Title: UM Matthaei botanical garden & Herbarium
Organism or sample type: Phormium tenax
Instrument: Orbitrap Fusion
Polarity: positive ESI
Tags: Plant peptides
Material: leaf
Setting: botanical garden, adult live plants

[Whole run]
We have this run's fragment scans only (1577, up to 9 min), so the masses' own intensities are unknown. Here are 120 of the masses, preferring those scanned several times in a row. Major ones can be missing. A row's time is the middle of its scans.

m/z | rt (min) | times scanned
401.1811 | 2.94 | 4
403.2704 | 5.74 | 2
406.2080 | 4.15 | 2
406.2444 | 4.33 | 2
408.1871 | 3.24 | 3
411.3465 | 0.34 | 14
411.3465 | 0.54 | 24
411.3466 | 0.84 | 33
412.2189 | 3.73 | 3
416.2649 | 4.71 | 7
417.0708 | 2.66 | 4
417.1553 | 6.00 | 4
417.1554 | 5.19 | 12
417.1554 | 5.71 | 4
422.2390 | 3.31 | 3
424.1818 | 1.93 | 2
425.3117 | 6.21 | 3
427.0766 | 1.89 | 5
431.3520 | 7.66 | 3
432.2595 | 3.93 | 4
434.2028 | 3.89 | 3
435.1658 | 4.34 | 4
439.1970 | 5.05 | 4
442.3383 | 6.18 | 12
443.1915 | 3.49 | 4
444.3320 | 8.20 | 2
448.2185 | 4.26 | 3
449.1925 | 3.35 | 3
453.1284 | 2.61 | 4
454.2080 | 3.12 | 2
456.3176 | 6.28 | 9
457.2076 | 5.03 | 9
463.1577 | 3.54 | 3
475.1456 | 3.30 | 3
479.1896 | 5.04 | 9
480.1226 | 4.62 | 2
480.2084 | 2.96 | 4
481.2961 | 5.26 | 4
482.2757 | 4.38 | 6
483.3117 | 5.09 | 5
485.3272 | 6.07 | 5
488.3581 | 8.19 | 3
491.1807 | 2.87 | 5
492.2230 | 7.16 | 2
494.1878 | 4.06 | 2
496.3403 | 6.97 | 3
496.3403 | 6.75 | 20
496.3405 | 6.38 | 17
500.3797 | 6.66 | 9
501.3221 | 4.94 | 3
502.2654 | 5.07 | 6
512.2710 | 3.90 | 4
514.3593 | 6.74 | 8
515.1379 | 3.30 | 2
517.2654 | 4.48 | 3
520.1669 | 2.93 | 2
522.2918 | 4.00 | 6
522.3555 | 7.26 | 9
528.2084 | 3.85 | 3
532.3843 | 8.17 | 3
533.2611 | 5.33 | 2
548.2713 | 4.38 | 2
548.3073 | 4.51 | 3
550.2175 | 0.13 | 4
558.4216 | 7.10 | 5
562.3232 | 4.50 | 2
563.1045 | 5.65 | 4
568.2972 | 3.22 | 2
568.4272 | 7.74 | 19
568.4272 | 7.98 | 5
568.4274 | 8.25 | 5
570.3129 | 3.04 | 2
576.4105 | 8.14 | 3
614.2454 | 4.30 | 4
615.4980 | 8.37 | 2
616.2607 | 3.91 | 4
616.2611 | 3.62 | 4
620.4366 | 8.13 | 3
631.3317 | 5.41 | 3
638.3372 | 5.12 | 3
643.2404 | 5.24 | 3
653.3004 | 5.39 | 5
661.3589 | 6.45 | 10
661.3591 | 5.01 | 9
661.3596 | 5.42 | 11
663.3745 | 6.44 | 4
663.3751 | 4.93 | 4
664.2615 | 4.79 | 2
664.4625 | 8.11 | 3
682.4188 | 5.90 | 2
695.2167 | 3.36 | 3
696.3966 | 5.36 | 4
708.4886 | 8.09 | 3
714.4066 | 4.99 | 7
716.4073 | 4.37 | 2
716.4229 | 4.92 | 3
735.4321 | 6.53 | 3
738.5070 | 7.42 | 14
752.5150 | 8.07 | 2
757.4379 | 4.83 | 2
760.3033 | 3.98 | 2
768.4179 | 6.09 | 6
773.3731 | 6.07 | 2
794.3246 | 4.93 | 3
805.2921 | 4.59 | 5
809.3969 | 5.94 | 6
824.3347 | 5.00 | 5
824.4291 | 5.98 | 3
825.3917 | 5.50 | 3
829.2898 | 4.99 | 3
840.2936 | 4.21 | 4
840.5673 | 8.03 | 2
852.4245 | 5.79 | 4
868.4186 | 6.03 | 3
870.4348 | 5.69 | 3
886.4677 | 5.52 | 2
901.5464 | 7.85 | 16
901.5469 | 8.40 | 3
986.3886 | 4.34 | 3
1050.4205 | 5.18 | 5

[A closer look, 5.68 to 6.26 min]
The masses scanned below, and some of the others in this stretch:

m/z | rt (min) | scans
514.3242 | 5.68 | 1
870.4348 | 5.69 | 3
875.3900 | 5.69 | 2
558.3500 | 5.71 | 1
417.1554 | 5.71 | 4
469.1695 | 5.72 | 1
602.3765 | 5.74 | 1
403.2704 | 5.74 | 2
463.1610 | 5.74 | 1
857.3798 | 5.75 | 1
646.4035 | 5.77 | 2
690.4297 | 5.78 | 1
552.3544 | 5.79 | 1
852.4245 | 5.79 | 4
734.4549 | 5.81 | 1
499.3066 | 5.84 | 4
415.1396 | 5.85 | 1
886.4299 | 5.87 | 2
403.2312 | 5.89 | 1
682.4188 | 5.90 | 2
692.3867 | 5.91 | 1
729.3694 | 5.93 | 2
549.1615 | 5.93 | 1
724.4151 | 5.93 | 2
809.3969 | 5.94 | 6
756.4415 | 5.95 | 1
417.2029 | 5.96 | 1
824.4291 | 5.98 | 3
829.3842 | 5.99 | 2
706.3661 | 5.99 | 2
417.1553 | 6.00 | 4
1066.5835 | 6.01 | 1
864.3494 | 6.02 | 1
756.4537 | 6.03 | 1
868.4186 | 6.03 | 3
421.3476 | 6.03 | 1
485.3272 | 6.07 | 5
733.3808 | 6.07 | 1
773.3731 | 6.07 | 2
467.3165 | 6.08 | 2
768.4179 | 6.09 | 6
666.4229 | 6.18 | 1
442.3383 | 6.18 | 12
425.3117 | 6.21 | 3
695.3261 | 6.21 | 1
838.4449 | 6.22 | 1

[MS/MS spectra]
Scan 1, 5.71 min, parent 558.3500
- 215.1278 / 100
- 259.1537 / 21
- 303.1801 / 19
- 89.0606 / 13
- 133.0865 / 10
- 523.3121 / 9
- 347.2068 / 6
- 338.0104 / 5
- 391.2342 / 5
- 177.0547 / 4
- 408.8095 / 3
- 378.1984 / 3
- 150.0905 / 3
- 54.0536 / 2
Fragments: 523.3121 C25H47O11+, 303.1801 C15H27O6+, 259.1537 C13H23O5+, 215.1278 C11H19O4+, 133.0865 C6H13O3+, 89.0606 C4H9O2+. Likely formula C25H48O12 ([M+NH4]+, ion C25H52NO12+).
Structure candidates for C25H48O12 [M+NH4]+, most likely first:
  O=C(O)CCCCCCCC(=O)OCCOCCOCCOCCOCCOCCOCCOCCO (in silico), p=13%
  O=C(CCCCCCCC(=O)OCCOCCOCCOCCO)OCCOCCOCCOCCO (in silico), p=9%
  not listed, p=78%

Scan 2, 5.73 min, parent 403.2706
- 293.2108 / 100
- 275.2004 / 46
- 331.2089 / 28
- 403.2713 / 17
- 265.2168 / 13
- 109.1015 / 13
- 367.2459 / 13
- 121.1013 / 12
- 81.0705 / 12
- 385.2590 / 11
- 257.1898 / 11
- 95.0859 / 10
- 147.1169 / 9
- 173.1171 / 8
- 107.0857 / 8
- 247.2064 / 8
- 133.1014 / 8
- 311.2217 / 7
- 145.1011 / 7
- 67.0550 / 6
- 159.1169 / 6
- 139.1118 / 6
Precursor loses H2O to 385.2590. Ranked ion formulas (unconfirmed): C21H39O7+ 0.77; C22H35N4O3+ 0.10. If right, neutral C21H38O7, [M+H]+. If C21H39O7+: peaks explained: 293.2108 C18H29O3+, 275.2004 C18H27O2+, 265.2168 C17H29O2+. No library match.

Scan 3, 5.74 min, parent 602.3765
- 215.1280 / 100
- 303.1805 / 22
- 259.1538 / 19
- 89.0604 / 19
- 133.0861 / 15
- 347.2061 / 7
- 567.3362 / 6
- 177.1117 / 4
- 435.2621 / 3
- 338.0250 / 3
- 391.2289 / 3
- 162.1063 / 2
Fragment formulas: 303.1805 C15H27O6+, 215.1280 C11H19O4+. Likely formula C27H52O13 ([M+NH4]+, ion C27H56NO13+).
Structure candidates for C27H52O13 [M+NH4]+, most likely first:
  O=C(O)CCCCCCCC(=O)OCCOCCOCCOCCOCCOCCOCCOCCOCCO (in silico), p=15%
  O=C(CCCCCCCC(=O)OCCOCCOCCOCCOCCO)OCCOCCOCCOCCO (in silico), p=7%
  not listed, p=78%

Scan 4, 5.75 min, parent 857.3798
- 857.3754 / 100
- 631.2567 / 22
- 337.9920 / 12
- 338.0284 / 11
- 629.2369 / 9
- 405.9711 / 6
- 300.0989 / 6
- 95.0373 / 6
Ion formula probably C39H62NaO19+. This ion alone may not settle the call.

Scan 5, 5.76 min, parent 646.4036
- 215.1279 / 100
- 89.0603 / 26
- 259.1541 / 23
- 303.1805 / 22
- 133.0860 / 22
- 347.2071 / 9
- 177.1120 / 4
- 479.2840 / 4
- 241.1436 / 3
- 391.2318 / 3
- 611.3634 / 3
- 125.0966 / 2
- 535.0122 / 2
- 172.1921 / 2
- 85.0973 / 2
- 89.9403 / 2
Likely formula C29H56O14 ([M+NH4]+, ion C29H60NO14+).
Structure candidates for C29H56O14 [M+NH4]+, most likely first:
  O=C(O)CCCCCCCC(=O)OCCOCCOCCOCCOCCOCCOCCOCCOCCOCCO (in silico), p=16%
  not listed, p=84%

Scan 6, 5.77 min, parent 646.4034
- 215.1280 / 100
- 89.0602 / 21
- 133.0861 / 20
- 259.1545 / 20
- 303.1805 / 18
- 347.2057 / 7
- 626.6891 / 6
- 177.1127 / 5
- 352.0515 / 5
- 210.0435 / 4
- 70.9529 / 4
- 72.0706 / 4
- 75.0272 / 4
Assigned ions: 215.1280 C11H19O4+, 89.0602 C4H9O2+. Likely formula C29H56O14 ([M+NH4]+, ion C29H60NO14+).
Structure candidates for C29H56O14 [M+NH4]+, most likely first:
  O=C(O)CCCCCCCC(=O)OCCOCCOCCOCCOCCOCCOCCOCCOCCOCCO (in silico), p=16%
  not listed, p=84%

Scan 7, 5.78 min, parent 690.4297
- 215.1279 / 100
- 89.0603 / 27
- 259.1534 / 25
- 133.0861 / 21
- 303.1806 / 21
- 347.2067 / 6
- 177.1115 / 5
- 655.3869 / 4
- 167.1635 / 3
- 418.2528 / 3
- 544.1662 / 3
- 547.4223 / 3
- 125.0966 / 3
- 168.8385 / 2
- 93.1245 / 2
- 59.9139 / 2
Likely formula C31H60O15 ([M+NH4]+, ion C31H64NO15+).
Structure candidates for C31H60O15 [M+NH4]+, most likely first:
  O=C(O)CCCCCCCC(=O)OCCOCCOCCOCCOCCOCCOCCOCCOCCOCCOCCO (in silico), p=20%
  not listed, p=80%

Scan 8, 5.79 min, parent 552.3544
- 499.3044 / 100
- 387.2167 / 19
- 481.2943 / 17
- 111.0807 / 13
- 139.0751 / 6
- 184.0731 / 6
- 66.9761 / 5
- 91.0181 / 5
Likely formula C30H46O8 ([M+NH4]+, ion C30H50NO8+). Likely class: Steroids and steroid derivatives.
Structure candidates for C30H46O8 [M+NH4]+, most likely first:
  Cucurbitacin H, CC1(C)C(=O)C(O)CC2C1=CCC1C2(C)C(=O)CC2(C)C(C(C)(O)C(=O)CC(O)C(C)(C)O)C(O)CC12C, p=14%
  not listed, p=86%

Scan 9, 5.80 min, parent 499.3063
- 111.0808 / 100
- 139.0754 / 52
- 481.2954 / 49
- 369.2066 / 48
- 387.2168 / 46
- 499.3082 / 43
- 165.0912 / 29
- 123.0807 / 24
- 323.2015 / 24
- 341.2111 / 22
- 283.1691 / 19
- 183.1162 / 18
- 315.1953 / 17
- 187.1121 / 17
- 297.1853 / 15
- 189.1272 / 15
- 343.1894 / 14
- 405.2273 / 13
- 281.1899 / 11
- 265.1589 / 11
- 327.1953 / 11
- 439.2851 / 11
The ion is C30H43O6+.

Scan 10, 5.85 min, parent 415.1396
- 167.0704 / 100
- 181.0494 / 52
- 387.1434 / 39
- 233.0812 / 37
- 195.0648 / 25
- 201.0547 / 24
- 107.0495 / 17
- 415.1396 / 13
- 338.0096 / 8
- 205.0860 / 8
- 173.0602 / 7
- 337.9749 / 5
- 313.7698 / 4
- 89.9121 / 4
The ion is C22H23O8+.
Structure candidates, most likely first:
  COc1cc(C=C(C=O)C(C=O)=Cc2cc(OC)c(O)c(OC)c2)cc(OC)c1O as [M+H]+, p=19%
  C=C(C(=O)c1cc(OC)c(O)c(OC)c1)C(CO)C(=O)c1cc(OC)c(O)c(OC)c1 as [M+H-H2O]+, p=7%
  COc1cc(C2OC(=O)C3C(c4cc(OC)c(O)c(OC)c4)OCC23)cc(OC)c1O as [M+H-H2O]+ (in silico), p=4%
  not listed, p=70%

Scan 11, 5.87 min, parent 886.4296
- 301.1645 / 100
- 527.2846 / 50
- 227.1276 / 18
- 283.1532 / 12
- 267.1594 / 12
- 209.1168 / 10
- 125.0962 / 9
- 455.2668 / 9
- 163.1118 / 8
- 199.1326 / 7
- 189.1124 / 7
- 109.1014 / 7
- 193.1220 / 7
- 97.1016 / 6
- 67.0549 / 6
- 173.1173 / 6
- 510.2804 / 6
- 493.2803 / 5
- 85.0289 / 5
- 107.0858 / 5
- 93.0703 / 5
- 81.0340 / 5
Ion formula probably C39H68NO21+.

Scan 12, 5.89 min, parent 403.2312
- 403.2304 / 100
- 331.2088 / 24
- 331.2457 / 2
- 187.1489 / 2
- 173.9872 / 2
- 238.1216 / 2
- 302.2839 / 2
Ranked ion formulas (unconfirmed): C24H35O3S+ 0.11. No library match.

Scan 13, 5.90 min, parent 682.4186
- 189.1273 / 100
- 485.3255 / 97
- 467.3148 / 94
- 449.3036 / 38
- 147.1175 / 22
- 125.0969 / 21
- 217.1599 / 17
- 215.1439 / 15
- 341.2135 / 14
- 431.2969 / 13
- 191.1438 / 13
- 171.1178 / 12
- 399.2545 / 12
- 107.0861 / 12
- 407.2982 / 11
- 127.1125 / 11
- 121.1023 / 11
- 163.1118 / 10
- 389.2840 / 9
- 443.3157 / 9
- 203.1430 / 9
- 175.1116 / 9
Likely formula C36H56O11 ([M+NH4]+, ion C36H60NO11+).

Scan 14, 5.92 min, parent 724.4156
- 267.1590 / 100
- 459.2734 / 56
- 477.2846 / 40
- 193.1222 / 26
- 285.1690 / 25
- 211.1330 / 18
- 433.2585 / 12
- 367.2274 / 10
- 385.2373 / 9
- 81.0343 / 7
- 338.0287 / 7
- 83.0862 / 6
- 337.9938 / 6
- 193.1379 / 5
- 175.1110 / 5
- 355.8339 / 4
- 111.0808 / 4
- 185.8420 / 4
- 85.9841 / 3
By mass alone: 83.0862 C6H11+. Ranked ion formulas (unconfirmed): C38H59N3NaO9+ 0.19. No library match.

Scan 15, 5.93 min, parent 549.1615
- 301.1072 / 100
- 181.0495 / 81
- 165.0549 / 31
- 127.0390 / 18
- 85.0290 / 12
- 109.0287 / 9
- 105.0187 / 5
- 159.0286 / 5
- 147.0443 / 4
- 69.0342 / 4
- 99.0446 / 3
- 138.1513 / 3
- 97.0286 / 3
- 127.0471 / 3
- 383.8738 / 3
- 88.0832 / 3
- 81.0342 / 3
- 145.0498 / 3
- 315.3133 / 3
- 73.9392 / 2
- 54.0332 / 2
Likely formula C26H28O13 ([M+H]+, ion C26H29O13+).

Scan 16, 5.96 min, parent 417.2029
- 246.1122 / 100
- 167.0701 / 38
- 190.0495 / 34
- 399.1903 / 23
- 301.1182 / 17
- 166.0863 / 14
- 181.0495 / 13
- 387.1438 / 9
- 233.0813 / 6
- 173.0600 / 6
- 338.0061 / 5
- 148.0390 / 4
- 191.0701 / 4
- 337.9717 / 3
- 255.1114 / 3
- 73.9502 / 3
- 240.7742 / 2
Likely formula C22H28N2O6 ([M+H]+, ion C22H29N2O6+).

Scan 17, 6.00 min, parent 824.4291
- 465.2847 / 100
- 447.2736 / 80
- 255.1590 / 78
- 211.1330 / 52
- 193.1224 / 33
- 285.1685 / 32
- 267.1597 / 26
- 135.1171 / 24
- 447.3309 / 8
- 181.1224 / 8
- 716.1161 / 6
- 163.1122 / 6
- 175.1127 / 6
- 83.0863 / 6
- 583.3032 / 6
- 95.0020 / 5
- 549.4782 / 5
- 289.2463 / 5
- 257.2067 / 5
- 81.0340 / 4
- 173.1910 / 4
Ion formula probably C38H66NO18+.

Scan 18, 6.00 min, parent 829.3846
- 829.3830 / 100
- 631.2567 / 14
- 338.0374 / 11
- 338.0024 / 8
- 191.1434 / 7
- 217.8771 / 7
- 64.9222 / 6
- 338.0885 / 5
Likely formula C38H62O18 ([M+Na]+, ion C38H62NaO18+). A better scan would help confirm this.

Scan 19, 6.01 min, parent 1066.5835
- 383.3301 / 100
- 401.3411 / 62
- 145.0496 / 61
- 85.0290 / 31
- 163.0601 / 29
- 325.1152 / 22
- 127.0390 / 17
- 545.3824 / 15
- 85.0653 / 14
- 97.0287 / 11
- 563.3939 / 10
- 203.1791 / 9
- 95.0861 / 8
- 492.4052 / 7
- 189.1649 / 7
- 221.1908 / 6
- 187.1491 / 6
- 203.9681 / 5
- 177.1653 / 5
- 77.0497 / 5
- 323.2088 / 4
By mass alone: 163.0601 C6H11O5+, 145.0496 C6H9O4+, 127.0390 C6H7O3+, 85.0653 C5H9O+, 85.0290 C4H5O2+. Commonly read as 163.0601 (hexose oxonium), though other structures fit. No formula scored well. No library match.

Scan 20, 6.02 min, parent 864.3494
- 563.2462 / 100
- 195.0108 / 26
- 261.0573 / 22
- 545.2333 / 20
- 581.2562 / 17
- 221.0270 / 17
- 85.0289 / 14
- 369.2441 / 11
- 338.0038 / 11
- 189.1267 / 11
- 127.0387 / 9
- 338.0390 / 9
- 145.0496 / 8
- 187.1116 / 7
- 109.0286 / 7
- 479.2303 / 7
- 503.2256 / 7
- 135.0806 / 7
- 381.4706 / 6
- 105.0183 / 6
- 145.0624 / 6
By mass alone: 145.0496 C6H9O4+, 135.0806 C9H11O+, 127.0387 C6H7O3+, 109.0286 C6H5O2+, 85.0289 C4H5O2+. No formula scored well. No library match.

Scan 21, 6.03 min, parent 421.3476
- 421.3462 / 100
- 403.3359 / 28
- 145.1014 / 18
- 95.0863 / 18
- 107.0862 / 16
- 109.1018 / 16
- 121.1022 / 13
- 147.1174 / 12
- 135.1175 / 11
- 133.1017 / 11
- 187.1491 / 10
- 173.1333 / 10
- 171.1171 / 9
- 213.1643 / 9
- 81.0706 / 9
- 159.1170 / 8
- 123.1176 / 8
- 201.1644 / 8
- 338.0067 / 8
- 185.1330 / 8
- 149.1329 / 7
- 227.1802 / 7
Precursor loses H2O to 403.3359. Ion formula probably C30H45O+.

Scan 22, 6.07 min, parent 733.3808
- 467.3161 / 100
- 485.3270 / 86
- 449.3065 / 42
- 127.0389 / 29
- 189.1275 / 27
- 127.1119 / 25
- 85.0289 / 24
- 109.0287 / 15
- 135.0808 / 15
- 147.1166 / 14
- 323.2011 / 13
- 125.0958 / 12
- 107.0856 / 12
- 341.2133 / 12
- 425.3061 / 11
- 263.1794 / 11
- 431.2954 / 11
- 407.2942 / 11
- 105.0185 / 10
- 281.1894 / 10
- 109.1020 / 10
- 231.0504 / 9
Fragments: 485.3270 C30H45O5+, 467.3161 C30H43O4+, 449.3065 C30H41O3+, 189.1275 C13H17O+, 127.1119 C8H15O+, 127.0389 C6H7O3+. Likely formula C39H56O13 ([M+H]+, ion C39H57O13+).

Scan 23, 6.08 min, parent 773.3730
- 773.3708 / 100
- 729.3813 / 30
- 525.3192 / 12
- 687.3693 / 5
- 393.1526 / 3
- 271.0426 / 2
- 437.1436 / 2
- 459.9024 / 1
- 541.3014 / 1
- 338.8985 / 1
Assigned product ions: 729.3813 C38H58NaO12+, 525.3192 C30H46NaO6+. Likely formula C39H58O14 ([M+Na]+, ion C39H58NaO14+).

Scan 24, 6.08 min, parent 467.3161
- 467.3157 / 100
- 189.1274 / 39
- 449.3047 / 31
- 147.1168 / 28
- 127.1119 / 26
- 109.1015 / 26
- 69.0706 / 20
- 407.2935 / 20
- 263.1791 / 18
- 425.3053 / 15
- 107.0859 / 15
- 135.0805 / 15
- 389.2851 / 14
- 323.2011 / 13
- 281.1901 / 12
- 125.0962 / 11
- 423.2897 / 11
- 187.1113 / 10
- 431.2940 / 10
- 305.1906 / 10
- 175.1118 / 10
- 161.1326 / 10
The ion is C30H43O4+. Likely class: Steroids and steroid derivatives.

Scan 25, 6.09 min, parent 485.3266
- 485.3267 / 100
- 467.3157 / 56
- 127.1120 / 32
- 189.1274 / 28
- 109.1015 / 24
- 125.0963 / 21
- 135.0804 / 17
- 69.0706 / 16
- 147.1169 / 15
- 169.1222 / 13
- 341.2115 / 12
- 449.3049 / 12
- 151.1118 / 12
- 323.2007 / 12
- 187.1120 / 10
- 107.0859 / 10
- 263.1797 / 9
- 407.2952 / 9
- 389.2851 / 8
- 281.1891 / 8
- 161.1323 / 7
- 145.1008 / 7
The ion is C30H45O5+. Likely class: Steroids and steroid derivatives.

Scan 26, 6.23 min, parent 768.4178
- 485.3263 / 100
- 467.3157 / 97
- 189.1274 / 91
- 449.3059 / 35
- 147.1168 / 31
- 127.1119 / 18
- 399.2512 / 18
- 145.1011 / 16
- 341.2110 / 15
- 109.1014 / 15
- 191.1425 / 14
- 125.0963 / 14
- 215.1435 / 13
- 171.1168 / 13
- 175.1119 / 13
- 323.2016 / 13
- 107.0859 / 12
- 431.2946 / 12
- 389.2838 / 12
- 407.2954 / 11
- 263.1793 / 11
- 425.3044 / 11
Comes out with scan 23, and together they fit one molecule, C39H58O14, as [M+Na]+ there and [M+NH4]+ here. That would make the ion C39H62NO14+.

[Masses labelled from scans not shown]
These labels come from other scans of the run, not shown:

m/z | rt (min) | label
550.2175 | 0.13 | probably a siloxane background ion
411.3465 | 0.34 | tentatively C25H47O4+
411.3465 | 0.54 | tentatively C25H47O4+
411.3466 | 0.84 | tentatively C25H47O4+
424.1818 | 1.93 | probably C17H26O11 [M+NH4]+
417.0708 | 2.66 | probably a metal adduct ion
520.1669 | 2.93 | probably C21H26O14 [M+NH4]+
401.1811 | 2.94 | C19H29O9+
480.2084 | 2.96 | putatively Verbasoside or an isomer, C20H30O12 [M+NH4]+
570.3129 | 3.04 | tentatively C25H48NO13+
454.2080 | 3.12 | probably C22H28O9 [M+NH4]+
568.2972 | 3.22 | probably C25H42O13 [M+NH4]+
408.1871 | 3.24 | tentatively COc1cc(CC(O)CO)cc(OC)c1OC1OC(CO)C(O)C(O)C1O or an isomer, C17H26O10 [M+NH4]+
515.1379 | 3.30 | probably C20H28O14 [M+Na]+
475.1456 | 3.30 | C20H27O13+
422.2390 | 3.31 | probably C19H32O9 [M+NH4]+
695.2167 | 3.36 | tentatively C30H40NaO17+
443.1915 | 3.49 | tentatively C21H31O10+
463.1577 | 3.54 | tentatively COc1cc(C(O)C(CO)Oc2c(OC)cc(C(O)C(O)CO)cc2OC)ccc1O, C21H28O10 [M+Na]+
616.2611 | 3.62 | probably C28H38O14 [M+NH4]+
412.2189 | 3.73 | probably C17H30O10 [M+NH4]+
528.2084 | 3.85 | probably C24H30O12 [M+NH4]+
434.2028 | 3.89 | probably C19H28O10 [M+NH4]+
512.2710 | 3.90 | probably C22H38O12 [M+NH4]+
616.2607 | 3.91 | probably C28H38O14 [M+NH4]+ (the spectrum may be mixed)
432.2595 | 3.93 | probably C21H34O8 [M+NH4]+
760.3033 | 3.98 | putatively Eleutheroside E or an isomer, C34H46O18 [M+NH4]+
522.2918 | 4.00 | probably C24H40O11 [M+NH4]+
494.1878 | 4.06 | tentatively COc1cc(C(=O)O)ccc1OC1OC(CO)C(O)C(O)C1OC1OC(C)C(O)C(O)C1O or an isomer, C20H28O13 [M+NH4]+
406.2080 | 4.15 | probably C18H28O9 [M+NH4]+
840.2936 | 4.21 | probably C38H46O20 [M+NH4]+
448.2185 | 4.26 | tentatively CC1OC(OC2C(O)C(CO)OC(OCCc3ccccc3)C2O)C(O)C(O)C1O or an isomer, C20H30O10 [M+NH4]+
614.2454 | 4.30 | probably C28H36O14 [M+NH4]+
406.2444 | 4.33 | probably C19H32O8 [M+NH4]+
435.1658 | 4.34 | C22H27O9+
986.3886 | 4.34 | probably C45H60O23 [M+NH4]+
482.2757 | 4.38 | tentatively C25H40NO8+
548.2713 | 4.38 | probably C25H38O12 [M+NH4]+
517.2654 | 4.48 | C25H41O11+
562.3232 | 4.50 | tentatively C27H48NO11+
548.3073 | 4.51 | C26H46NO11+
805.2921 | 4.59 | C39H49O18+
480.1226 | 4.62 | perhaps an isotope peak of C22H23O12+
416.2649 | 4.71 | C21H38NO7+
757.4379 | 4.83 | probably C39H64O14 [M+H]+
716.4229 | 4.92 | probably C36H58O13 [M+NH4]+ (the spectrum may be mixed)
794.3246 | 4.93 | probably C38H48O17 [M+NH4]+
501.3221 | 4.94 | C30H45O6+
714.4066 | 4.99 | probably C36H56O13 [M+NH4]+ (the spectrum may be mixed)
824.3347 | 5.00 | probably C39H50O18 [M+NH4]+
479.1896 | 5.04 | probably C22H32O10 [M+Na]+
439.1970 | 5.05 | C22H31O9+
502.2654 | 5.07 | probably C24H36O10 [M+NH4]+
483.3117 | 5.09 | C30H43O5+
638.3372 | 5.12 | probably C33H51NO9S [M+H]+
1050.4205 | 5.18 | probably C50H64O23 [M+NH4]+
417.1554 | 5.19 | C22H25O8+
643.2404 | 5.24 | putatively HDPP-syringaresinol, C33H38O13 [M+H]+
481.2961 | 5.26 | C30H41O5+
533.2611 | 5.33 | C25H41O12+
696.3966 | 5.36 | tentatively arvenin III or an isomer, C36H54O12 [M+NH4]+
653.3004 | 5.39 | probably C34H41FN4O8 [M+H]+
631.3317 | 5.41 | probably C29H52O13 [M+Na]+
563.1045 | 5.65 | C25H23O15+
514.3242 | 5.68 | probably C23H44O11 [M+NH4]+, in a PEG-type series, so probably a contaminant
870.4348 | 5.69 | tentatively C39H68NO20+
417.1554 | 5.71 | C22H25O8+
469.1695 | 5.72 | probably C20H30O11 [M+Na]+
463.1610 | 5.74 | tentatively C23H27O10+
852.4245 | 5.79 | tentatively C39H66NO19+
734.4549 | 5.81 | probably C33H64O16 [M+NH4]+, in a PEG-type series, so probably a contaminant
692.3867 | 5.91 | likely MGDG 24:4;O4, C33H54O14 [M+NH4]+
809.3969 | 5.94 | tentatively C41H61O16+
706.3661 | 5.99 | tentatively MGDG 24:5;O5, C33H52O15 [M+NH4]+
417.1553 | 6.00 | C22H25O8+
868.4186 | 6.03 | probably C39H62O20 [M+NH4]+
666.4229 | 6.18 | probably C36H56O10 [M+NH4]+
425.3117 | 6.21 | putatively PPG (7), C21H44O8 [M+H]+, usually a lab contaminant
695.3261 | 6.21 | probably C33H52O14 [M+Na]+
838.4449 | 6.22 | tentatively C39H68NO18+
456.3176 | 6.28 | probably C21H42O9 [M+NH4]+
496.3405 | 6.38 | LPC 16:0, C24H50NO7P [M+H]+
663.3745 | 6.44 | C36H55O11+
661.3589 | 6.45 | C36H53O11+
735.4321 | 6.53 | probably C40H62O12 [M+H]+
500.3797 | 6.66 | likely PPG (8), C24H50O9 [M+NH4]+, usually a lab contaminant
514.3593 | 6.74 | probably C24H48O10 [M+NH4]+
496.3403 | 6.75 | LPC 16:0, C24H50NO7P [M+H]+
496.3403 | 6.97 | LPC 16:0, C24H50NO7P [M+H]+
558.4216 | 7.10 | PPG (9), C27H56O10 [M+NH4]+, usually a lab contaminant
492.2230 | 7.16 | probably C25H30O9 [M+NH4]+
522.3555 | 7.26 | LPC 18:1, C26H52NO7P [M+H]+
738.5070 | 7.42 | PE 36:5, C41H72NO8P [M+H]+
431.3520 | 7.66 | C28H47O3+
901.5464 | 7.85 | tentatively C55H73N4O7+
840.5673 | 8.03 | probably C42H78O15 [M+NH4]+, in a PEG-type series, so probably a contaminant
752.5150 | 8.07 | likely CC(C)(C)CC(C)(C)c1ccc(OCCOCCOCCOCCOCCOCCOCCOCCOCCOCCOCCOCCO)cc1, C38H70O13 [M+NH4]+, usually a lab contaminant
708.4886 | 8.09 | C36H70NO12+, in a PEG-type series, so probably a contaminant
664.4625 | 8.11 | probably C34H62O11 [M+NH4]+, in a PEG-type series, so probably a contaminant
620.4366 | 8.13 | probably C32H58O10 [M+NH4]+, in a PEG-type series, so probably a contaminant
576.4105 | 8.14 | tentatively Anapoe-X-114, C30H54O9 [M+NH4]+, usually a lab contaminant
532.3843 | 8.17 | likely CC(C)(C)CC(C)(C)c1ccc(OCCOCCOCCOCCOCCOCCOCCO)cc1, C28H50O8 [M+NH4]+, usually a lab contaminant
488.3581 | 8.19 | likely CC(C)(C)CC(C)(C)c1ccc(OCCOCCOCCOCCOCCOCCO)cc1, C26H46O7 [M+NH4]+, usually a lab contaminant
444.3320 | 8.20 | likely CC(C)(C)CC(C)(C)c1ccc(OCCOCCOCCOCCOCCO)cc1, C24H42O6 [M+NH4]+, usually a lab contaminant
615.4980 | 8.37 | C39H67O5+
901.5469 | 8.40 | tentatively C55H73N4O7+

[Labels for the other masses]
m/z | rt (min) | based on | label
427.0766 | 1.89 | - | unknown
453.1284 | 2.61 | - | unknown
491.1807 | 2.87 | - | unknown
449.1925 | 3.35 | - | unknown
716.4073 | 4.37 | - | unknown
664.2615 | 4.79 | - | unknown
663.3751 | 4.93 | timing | probably [M+H-2H2O]+ of the molecule that gives 716.4229 (C36H58O13)
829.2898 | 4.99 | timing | probably [M+Na]+ of the molecule that gives 824.3347 (C39H50O18)
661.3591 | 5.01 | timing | probably [M+H-2H2O]+ of the molecule that gives 714.4066 (C36H56O13)
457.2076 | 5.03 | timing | probably [M+H]+ of the molecule that gives 479.1896 (C22H32O10)
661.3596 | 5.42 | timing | probably [M+H-H2O]+ of the molecule that gives 696.3966 (tentatively arvenin III or an isomer)
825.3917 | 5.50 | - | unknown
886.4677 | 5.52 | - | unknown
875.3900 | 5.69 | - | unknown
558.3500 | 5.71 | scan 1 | probably C25H48O12 [M+NH4]+, in a PEG-type series, so probably a contaminant
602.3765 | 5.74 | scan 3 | probably C27H52O13 [M+NH4]+, in a PEG-type series, so probably a contaminant
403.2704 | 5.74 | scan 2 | unknown
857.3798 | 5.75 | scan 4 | tentatively C39H62NaO19+
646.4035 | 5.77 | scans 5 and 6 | probably C29H56O14 [M+NH4]+, in a PEG-type series, so probably a contaminant
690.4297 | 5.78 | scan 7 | probably C31H60O15 [M+NH4]+, in a PEG-type series, so probably a contaminant
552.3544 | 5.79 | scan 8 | probably C30H46O8 [M+NH4]+
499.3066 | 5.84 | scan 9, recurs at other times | C30H43O6+ (perhaps background, or a peak's tail)
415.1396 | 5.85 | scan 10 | C22H23O8+
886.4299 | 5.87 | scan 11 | tentatively C39H68NO21+
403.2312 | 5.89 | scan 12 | unknown
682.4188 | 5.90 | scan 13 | probably C36H56O11 [M+NH4]+
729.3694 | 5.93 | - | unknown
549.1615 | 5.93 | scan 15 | probably C26H28O13 [M+H]+
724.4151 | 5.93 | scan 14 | unknown
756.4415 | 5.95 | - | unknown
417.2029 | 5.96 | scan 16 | probably C22H28N2O6 [M+H]+
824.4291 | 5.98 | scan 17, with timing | probably [M+NH4]+ of the molecule that gives 829.3842 (C38H62O18)
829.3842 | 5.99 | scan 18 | probably C38H62O18 [M+Na]+
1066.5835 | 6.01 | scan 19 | unknown
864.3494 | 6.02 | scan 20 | unknown
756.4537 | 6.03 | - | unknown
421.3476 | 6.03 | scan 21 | tentatively C30H45O+
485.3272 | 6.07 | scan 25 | C30H45O5+
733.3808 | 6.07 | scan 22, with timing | probably [M+H-H2O]+ of the molecule that gives 768.4179 (C39H58O14)
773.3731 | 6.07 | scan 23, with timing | probably [M+Na]+ of the molecule that gives 768.4179 (C39H58O14)
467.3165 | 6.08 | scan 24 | C30H43O4+
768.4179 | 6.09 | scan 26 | probably C39H58O14 [M+NH4]+
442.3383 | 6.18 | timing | probably [M+NH4]+ of the molecule that gives 425.3117 (putatively PPG (7)), usually a lab contaminant
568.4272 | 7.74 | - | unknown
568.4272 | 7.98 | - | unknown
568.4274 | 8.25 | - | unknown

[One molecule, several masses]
- At 4.92 min, 2 masses probably come from one molecule, C36H58O13: 716.4229 [M+NH4]+ and 663.3751 [M+H-2H2O]+.
- At 4.99 min, 2 masses probably come from one molecule, C36H56O13: 714.4066 [M+NH4]+ and 661.3591 [M+H-2H2O]+.
- At 5.00 min, 2 masses probably come from one molecule, C39H50O18: 824.3347 [M+NH4]+ and 829.2898 [M+Na]+.
- At 5.04 min, 2 masses probably come from one molecule, C22H32O10: 479.1896 [M+Na]+ and 457.2076 [M+H]+.
- At 5.36 min, 2 masses probably come from one molecule, tentatively arvenin III or an isomer (C36H54O12): 696.3966 [M+NH4]+ and 661.3596 [M+H-H2O]+.
- At 5.99 min, 2 masses probably come from one molecule, C38H62O18: 829.3842 [M+Na]+ and 824.4291 [M+NH4]+.
- At 6.09 min, 3 masses probably come from one molecule, C39H58O14: 768.4179 [M+NH4]+, 773.3731 [M+Na]+ and 733.3808 [M+H-H2O]+.
- At 6.21 min, 2 masses probably come from one molecule, putatively PPG (7) (C21H44O8), usually a lab contaminant: 425.3117 [M+H]+ and 442.3383 [M+NH4]+.